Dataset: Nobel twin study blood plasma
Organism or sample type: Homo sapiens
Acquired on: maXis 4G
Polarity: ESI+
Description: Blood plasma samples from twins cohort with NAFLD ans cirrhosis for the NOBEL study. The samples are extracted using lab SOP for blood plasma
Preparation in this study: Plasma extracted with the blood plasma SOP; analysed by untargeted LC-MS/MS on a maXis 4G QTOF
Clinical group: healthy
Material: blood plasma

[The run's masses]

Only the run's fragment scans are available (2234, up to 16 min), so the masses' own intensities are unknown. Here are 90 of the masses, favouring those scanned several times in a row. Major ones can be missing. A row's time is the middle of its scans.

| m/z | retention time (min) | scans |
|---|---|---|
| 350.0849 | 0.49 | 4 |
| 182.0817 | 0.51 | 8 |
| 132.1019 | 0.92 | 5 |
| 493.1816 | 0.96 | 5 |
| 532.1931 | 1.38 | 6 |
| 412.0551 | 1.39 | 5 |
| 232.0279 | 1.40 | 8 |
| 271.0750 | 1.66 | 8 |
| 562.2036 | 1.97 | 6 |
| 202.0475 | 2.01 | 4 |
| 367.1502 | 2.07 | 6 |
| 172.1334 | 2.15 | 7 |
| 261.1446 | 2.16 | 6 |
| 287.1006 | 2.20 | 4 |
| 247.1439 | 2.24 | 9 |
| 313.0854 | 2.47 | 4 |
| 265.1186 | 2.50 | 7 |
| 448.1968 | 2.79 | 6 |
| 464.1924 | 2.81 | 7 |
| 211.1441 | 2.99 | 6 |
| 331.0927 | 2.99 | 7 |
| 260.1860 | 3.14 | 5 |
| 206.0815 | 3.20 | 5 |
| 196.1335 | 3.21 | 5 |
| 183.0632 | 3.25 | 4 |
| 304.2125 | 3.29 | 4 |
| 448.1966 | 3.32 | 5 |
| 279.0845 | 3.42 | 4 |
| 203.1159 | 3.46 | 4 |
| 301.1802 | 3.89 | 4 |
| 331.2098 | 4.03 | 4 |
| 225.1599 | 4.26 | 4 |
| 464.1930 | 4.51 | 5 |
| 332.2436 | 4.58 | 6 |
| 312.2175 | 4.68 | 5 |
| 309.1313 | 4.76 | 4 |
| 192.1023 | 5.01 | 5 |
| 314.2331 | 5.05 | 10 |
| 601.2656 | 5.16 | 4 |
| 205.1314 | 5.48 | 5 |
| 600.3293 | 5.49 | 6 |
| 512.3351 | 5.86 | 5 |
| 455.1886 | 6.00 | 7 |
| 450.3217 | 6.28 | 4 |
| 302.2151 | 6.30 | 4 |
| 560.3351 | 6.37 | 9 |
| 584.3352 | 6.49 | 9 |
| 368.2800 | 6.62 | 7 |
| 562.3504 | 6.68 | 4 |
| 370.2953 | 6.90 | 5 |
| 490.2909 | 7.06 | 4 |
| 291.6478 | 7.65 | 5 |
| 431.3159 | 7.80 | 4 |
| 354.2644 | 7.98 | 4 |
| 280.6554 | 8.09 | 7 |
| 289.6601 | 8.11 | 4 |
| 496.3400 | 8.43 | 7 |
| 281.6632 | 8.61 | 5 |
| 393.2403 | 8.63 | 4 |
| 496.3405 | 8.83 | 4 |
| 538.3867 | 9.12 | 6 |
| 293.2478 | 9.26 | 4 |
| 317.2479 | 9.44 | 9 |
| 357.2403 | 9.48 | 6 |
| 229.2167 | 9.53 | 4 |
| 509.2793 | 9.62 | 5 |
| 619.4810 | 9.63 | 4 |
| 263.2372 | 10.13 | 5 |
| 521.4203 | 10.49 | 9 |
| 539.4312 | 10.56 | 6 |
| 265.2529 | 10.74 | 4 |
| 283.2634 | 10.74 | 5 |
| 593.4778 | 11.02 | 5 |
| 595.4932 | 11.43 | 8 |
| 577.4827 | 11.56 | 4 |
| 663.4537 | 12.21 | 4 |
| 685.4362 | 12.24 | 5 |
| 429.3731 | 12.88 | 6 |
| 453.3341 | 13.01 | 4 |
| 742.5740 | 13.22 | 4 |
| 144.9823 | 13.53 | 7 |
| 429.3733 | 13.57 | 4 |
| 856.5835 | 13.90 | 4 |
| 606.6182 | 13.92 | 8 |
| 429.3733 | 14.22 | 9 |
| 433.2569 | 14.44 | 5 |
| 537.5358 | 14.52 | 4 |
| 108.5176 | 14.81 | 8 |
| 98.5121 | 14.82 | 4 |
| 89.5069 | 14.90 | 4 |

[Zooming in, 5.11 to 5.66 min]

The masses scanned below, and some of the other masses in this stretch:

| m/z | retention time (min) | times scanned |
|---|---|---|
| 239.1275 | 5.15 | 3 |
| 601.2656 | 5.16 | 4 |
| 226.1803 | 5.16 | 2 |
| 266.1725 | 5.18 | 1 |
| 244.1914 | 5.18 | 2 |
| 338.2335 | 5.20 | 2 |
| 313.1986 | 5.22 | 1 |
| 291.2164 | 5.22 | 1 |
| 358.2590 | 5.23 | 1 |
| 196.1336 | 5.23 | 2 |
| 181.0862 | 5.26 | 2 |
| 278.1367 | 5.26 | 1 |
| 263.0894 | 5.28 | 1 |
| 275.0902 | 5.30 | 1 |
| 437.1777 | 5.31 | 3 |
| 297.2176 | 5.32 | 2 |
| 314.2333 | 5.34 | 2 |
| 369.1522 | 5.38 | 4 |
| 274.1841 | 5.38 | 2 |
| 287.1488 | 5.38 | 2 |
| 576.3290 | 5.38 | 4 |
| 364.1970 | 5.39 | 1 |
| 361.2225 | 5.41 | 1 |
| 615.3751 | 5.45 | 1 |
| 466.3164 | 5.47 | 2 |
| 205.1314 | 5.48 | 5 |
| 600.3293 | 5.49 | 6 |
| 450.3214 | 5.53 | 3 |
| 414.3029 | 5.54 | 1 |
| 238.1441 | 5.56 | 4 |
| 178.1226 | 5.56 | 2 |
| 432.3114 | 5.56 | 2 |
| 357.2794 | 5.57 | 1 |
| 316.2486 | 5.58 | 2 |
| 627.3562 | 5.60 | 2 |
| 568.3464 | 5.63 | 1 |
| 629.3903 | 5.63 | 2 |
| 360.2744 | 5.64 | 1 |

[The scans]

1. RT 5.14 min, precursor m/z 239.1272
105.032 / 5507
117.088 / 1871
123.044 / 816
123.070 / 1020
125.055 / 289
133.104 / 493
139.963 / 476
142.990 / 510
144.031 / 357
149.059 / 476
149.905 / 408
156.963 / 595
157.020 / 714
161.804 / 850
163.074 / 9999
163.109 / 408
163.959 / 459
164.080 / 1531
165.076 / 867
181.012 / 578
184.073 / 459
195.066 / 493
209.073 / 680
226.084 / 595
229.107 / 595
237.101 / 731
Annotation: Ion formula C13H19O4+; adduct and structure open. A better scan would help confirm this.

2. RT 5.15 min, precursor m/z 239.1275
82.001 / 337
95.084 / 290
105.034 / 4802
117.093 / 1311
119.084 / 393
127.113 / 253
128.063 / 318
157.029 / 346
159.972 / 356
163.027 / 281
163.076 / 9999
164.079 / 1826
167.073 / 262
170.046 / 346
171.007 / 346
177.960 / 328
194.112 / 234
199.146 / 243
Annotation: Likely formula C13H18O4 ([M+H]+, ion C13H19O4+). A better scan would help confirm this.
Chance of each structure for C13H18O4 [M+H]+: 1-(2-hydroxypropoxy)propan-2-yl benzoate, CC(O)COCC(C)OC(=O)c1ccccc1, p=0.17; 1-(1-hydroxypropan-2-yloxy)propan-2-yl benzoate, CC(CO)OCC(C)OC(=O)c1ccccc1, p=0.08; 2-(2-hydroxypropoxy)propyl benzoate, CC(O)COC(C)COC(=O)c1ccccc1, p=0.08; 3-(3-hydroxypropoxy)propyl benzoate, O=C(OCCCOCCCO)c1ccccc1, p=0.05; 2-(1-hydroxypropan-2-yloxy)propyl benzoate, CC(CO)OC(C)COC(=O)c1ccccc1, p=0.04; something else, p=0.58
Assigned peaks: 105.034 C7H5O+; 163.076 C10H11O2+ loss of C3H8O2

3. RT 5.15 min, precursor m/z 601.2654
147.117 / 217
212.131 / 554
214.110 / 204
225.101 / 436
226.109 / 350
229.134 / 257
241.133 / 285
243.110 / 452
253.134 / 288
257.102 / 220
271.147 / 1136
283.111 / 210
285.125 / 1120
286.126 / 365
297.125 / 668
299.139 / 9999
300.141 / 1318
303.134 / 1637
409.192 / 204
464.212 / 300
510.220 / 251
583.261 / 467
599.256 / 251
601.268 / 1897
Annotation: Likely formula C33H36N4O7 ([M+H]+, ion C33H37N4O7+). Likely class: Tetrapyrroles and derivatives.
Assigned peaks: 243.110 C9H15N4O4+; 299.139 C17H19N2O3+; 303.134 C16H19N2O4+; 601.268 C33H37N4O7+ precursor

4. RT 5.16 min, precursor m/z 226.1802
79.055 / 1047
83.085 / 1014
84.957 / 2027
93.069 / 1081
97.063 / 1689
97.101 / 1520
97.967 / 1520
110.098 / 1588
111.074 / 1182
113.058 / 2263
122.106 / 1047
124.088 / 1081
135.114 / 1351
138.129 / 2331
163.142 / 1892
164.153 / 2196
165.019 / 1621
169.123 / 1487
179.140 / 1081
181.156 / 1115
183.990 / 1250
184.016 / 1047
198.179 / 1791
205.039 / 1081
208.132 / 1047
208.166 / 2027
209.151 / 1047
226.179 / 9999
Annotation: Best ion formula, uncertain: C13H24NO2+.

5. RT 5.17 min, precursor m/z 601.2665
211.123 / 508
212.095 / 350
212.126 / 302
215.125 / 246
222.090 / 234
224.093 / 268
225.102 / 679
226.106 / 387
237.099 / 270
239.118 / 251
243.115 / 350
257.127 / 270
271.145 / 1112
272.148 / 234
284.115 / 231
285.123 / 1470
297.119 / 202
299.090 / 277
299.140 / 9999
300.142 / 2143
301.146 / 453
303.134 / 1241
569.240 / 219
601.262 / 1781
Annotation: Ion formula C33H37N4O7+; adduct and structure open.

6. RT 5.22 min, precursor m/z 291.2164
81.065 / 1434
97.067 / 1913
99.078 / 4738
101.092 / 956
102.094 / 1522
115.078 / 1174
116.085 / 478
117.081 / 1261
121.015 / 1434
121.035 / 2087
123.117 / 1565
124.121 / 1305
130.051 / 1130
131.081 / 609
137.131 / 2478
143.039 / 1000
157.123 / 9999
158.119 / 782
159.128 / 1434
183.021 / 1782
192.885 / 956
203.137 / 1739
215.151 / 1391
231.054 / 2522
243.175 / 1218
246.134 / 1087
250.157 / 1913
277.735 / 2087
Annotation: Formula: undetermined. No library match.

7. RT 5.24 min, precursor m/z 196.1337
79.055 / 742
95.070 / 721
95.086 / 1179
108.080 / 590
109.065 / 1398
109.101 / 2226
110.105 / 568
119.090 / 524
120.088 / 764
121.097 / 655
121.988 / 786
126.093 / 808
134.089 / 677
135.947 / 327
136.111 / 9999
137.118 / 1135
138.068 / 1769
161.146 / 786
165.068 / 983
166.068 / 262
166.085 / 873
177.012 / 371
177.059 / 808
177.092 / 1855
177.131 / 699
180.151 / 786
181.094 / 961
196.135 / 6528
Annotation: Best ion formula, uncertain: C11H18NO2+.

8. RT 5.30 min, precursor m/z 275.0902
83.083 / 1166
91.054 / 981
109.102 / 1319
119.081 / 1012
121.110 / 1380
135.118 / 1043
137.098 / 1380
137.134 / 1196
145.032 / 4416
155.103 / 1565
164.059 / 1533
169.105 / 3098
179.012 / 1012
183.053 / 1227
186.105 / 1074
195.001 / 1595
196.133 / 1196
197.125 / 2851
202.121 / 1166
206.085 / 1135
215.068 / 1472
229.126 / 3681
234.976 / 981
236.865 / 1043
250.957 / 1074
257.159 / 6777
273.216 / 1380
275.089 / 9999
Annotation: Precursor loses C2H4O2 to 215.068. Formula: undetermined. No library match.

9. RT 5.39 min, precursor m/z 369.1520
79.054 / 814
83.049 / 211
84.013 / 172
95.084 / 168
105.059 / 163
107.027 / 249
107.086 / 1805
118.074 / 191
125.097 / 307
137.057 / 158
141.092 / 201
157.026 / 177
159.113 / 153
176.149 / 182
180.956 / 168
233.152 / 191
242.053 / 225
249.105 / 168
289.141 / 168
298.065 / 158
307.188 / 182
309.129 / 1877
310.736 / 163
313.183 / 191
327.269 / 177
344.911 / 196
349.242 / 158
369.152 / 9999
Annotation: Best ion formula, uncertain: C16H26NaO8+.
Assigned peaks: 79.054 C6H7+; 83.049 C5H7O+; 107.086 C8H11+; 125.097 C8H13O+; 137.057 C6H10NaO2+; 141.092 C8H13O2+; 233.152 C13H22NaO2+; 289.141 C15H22NaO4+ loss of CH4O4; 369.152 C16H26NaO8+ precursor

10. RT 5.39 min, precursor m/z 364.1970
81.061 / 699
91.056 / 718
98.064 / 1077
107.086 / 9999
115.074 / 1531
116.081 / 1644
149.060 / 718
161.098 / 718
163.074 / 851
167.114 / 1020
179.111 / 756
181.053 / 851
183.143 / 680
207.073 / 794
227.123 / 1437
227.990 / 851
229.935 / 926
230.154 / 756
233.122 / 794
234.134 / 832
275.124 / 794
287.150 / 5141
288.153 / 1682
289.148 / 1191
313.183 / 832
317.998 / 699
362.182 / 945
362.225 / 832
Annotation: Best ion formula, uncertain: C16H30NO8+.

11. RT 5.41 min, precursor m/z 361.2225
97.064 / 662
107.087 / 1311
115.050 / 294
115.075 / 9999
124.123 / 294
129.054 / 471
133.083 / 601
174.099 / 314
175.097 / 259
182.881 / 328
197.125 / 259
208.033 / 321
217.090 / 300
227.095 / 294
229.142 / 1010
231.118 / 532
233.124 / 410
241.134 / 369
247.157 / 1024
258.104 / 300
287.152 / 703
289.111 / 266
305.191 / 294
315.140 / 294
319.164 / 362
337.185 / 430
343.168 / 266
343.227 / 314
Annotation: Best ion formula, uncertain: C18H33O7+.
Assigned peaks: 97.064 C6H9O+; 115.075 C6H11O2+; 129.054 C6H9O3+

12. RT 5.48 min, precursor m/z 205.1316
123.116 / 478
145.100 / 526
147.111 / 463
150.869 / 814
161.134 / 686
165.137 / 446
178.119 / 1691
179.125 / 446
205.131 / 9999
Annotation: Ion formula C10H18N2NaO+; adduct and structure open. Another ion of the same compound would help confirm this.

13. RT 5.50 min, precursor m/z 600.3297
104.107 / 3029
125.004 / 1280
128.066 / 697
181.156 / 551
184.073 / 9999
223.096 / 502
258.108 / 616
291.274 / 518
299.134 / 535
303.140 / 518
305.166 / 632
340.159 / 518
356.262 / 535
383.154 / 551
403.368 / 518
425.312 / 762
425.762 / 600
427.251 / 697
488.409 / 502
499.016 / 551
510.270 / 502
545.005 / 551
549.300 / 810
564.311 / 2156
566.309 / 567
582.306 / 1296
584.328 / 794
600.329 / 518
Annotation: Likely formula C30H50NO9P ([M+H]+, ion C30H51NO9P+).
Assigned peaks: 104.107 C5H14NO+; 184.073 C5H15NO4P+; 600.329 C30H51NO9P+ precursor

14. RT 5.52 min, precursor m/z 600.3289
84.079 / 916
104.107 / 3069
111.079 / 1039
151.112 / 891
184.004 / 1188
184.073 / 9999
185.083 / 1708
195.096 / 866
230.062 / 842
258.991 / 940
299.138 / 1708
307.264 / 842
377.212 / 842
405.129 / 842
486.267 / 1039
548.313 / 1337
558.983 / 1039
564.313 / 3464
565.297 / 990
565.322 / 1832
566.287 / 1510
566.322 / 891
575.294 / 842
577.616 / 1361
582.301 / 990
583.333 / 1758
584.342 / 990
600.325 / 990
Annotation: A weak lead: PC 22:5;O, C30H50NO9P, [M+H]+. A better scan would help confirm this.
Assigned peaks: 104.107 C5H14NO+; 151.112 C10H15O+; 184.073 C5H15NO4P+; 185.083 C12H11NO+•; 307.264 C20H35O2+; 566.287 C29H45NO8P+; 600.325 C30H51NO9P+ precursor

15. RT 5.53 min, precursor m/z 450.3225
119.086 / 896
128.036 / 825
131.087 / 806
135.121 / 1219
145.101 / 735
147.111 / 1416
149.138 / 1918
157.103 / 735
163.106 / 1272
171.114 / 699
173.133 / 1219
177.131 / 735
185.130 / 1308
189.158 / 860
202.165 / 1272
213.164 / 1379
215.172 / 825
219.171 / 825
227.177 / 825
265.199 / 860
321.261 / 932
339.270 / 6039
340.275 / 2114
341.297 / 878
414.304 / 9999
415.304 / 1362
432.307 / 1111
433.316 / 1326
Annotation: Ion formula C26H44NO5+; adduct and structure open.

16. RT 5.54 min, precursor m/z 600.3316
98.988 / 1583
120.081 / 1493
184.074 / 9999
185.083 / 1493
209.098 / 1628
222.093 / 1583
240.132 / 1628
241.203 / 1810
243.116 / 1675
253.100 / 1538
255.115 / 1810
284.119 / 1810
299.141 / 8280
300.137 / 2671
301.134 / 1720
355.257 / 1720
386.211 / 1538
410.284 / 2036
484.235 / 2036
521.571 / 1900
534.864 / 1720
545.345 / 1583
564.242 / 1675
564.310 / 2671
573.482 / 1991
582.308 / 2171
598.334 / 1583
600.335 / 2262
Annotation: Best ion formula, uncertain: C30H51NO9P+. A better scan would help confirm this.

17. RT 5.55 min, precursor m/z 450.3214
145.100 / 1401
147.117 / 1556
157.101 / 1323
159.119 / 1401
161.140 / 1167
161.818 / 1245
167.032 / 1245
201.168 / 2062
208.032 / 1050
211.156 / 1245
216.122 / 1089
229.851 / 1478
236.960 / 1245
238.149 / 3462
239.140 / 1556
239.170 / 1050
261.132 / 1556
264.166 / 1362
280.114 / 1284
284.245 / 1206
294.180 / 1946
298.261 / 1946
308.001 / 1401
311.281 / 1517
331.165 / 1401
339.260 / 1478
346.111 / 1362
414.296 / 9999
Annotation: Best ion formula, uncertain: C26H44NO5+.

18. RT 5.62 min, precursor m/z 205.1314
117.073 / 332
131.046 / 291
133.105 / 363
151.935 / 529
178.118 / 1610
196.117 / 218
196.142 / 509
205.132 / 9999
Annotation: Ion formula C10H18N2NaO+; adduct and structure open. Another ion of the same compound would help confirm this.

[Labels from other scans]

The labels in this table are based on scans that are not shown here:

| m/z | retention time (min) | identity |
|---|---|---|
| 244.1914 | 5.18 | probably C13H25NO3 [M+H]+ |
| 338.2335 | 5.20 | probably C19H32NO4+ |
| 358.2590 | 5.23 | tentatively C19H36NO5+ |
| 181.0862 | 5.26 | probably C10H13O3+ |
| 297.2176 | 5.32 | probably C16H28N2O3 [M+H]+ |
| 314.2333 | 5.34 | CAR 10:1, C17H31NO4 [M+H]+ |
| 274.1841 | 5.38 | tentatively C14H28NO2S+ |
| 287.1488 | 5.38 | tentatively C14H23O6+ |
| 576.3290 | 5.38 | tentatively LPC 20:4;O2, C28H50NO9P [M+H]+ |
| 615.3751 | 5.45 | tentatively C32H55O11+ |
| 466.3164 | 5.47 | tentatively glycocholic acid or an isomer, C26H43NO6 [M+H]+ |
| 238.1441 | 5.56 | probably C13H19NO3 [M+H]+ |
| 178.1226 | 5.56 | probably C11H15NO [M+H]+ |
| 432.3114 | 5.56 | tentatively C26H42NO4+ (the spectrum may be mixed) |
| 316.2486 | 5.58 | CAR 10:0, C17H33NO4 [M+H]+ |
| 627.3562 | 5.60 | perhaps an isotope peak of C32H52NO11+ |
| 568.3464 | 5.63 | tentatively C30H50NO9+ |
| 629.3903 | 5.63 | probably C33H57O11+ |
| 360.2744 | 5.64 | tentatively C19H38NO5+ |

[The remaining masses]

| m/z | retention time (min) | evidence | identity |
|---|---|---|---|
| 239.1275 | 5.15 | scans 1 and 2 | probably C13H18O4 [M+H]+ |
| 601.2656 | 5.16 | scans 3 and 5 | probably C33H36N4O7 [M+H]+ |
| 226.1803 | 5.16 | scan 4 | tentatively C13H24NO2+ |
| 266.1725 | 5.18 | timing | probably [M+Na]+ of the molecule that gives 244.1914 (C13H25NO3) |
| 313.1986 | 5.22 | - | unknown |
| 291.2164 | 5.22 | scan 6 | unknown |
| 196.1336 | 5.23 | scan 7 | tentatively C11H18NO2+ |
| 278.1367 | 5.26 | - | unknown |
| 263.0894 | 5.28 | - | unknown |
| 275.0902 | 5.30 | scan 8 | unknown |
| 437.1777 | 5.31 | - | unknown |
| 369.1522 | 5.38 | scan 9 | tentatively C16H26NaO8+ |
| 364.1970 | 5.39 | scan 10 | tentatively C16H30NO8+ |
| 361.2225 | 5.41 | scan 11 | tentatively C18H33O7+ |
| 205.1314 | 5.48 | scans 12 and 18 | probably C10H18N2NaO+ |
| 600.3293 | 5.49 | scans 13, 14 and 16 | tentatively PC 22:5;O, C30H50NO9P [M+H]+ |
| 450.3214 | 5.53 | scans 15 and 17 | probably C26H44NO5+ |
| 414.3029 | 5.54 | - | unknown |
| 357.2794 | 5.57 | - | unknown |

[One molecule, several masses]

- At 5.18 min, 2 masses probably come from one molecule, C13H25NO3: 244.1914 [M+H]+ and 266.1725 [M+Na]+.